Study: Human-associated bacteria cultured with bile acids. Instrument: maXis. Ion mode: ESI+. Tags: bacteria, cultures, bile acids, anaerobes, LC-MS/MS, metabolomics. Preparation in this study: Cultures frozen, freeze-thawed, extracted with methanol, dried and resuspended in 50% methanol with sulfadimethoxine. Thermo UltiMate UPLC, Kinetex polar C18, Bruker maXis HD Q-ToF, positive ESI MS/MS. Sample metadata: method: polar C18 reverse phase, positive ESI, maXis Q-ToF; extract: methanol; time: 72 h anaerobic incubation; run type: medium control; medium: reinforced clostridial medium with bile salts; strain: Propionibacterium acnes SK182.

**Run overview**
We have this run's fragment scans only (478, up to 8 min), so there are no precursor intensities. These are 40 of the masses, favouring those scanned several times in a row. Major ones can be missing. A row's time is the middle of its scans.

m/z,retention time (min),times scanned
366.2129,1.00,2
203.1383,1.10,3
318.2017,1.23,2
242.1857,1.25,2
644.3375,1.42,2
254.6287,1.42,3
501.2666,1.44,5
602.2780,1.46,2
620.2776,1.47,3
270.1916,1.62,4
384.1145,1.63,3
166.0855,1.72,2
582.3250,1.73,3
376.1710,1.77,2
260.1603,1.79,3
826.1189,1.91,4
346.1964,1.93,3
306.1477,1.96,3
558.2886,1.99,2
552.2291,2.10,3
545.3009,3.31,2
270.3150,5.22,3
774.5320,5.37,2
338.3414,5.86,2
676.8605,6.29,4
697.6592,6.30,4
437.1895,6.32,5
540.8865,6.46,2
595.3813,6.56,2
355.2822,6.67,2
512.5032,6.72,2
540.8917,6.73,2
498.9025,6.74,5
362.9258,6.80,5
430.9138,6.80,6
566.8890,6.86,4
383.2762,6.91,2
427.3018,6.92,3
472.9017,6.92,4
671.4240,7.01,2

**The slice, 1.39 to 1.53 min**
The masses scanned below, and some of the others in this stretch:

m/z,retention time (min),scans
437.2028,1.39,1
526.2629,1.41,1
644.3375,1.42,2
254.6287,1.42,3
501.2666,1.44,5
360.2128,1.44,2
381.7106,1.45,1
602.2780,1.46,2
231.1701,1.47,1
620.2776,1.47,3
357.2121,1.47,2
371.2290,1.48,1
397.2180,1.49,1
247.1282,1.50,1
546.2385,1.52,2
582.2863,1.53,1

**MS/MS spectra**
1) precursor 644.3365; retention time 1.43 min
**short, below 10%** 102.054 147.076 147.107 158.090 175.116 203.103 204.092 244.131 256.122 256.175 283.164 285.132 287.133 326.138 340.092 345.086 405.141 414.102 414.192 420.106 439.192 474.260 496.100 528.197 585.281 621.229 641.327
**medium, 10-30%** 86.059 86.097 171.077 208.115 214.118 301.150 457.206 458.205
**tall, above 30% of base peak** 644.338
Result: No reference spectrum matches. No confident formula. Low-mass fragments fit 147.076 C5H11N2O3+, 86.097 C5H12N+, 86.059 C4H8NO+.

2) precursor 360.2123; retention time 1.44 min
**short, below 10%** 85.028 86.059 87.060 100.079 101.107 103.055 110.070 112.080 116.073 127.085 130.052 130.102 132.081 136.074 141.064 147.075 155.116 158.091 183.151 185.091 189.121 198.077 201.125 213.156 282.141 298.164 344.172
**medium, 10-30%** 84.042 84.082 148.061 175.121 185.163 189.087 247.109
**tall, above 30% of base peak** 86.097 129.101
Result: Likely formula C16H29N3O6 ([M+H]+, ion C16H30N3O6+). (p = 0.78).
Candidates for C16H29N3O6 [M+H]+, with the chance of each: 0.32 Leu-Val-Glu, CC(C)CC(N)C(=O)NC(C(=O)NC(CCC(=O)O)C(=O)O)C(C)C; 0.16 Ile-Val-Glu, CCC(C)C(N)C(=O)NC(C(=O)NC(CCC(=O)O)C(=O)O)C(C)C; 0.11 Val-Ile-Glu, CCC(C)C(NC(=O)C(N)C(C)C)C(=O)NC(CCC(=O)O)C(=O)O; 0.03 Val-Leu-Glu, CC(C)CC(NC(=O)C(N)C(C)C)C(=O)NC(CCC(=O)O)C(=O)O; 0.38 other
Peak formulas, by exact mass: 84.082 C5H10N+; 85.028 C4H5O2+; 86.097 C5H12N+; 101.107 C5H13N2+; 103.055 C8H7+; 110.070 C5H8N3+; 129.101 C6H13N2O+; 132.081 C9H10N+; 148.061 C5H10NO4+; 158.091 C6H12N3O2+; 185.091 C8H13N2O3+; 189.087 C7H13N2O4+; 198.077 C9H12NO4+; 298.164 C15H24NO5+ loss of CH6N2O

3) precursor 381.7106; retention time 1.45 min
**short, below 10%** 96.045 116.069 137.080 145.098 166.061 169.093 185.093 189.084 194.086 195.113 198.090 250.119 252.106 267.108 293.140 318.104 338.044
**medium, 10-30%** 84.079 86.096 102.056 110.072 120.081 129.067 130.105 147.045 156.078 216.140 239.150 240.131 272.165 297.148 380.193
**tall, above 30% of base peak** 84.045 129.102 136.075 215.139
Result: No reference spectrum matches. No confident formula. Low-mass fragments fit 120.081 C8H10N+, 102.056 C4H8NO2+, 96.045 C5H6NO+, 86.096 C5H12N+, 84.045 C4H6NO+.

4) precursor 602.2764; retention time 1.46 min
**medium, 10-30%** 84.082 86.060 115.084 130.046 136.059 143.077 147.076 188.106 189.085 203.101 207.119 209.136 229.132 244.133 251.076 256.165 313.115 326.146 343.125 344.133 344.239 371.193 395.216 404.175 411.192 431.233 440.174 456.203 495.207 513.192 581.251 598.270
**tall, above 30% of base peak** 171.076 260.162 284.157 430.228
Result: Likely formula C24H39N7O11 ([M+H]+, ion C24H40N7O11+). This scan alone may not settle the call. (p = 0.86).
Peak formulas, by exact mass: 86.060 C4H8NO+; 147.076 C5H11N2O3+; 171.076 C7H11N2O3+; 188.106 C12H14NO+; 244.133 C15H18NO2+; 251.076 C9H15O8+; 256.165 C12H22N3O3+; 284.157 C8H22N5O6+; 344.239 C14H30N7O3+; 440.174 C13H26N7O10+; 456.203 C14H30N7O10+; 513.192 C20H29N6O10+ loss of C4H11NO

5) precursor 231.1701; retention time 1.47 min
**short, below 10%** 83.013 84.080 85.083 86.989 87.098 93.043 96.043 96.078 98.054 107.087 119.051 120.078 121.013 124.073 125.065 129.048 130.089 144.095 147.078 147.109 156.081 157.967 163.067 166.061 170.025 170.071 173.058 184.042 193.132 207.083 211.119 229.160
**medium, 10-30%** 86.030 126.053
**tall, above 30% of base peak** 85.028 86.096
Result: Likely formula C11H22N2O3 ([M+H]+, ion C11H23N2O3+). (p = 0.80).
Peak formulas, by exact mass: 83.013 C4H3O2+; 84.080 C5H10N+; 85.028 C4H5O2+; 86.096 C5H12N+

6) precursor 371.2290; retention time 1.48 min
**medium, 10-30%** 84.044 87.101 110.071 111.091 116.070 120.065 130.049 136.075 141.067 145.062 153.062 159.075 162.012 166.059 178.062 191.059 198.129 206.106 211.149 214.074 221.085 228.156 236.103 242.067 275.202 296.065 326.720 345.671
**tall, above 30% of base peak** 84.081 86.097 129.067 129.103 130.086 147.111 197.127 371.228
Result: Ion formula C17H31N4O5+; adduct and structure open. This scan alone may not settle the call. (p = 0.94).
Peak formulas, by exact mass: 84.044 C4H6NO+; 84.081 C5H10N+; 86.097 C5H12N+; 110.071 C5H8N3+; 111.091 C6H11N2+; 120.065 C4H10NO3+; 129.103 C6H13N2O+; 130.049 C5H8NO3+; 130.086 C6H12NO2+; 136.075 C8H10NO+; 141.067 C6H9N2O2+; 178.062 C10H10O3+•; 191.059 C13H7N2+; 197.127 C10H17N2O2+; 371.228 C17H31N4O5+ (precursor)

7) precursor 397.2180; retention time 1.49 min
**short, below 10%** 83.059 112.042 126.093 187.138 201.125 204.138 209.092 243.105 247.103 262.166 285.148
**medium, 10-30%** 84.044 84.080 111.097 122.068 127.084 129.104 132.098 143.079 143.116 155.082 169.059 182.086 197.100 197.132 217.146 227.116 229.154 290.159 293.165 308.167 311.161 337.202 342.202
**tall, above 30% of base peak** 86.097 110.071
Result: Tentative composition C17H29N6O5+. This scan alone may not settle the call. (p = 0.61).
Peak formulas, by exact mass: 84.044 C4H6NO+; 84.080 C5H10N+; 86.097 C5H12N+; 110.071 C5H8N3+; 155.082 C7H11N2O2+; 169.059 C5H7N5O2+•; 204.138 C13H18NO+; 209.092 C10H13N2O3+; 217.146 C12H17N4+; 227.116 C11H17NO4+•; 229.154 C11H21N2O3+; 247.103 C8H15N4O5+; 262.166 C13H20N5O+; 290.159 C14H20N5O2+; 342.202 C16H28N3O5+ loss of CHN3

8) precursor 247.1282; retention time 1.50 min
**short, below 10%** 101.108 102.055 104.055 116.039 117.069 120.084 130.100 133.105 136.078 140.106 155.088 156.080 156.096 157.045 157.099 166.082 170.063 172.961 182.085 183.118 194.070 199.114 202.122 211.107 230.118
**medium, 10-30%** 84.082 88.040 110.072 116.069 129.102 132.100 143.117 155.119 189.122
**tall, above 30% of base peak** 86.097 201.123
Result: Likely formula C10H18N2O5 ([M+H]+, ion C10H19N2O5+). (p = 0.82).
Candidates for C10H18N2O5 [M+H]+, with the chance of each: 0.07 aspartylleucine, CC(C)CC(NC(=O)C(N)CC(=O)O)C(=O)O; 0.04 beta-Aspartylleucine, CC(C)CC(NC(=O)CC(N)C(=O)O)C(=O)O; 0.04 Leu-Asp, CC(C)CC(N)C(=O)NC(CC(=O)O)C(=O)O; 0.85 other
Peak formulas, by exact mass: 86.097 C5H12N+; 88.040 C3H6NO2+; 102.055 C4H8NO2+; 129.102 C6H13N2O+; 140.106 C8H14NO+; 155.119 C8H15N2O+ loss of C2H4O4; 189.122 C8H17N2O3+ loss of C2H2O2; 201.123 C9H17N2O3+ loss of CH2O2; 211.107 C10H15N2O3+ loss of 2 H2O

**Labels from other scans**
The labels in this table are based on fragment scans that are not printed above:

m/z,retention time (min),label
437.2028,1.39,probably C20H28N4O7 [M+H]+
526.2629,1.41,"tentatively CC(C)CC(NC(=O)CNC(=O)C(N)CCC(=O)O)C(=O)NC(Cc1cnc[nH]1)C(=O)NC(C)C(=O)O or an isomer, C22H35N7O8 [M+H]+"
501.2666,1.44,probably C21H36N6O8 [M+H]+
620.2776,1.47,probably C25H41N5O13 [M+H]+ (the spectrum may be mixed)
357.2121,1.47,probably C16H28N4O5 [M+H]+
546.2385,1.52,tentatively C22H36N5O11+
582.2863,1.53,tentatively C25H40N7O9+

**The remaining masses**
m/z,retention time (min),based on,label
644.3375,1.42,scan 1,unlabelled
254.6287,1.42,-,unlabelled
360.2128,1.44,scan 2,probably C16H29N3O6 [M+H]+
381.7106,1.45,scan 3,unlabelled
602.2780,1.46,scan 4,probably C24H39N7O11 [M+H]+
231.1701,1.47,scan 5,probably C11H22N2O3 [M+H]+
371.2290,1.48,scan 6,probably C17H31N4O5+
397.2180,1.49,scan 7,tentatively C17H29N6O5+
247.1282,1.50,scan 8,probably C10H18N2O5 [M+H]+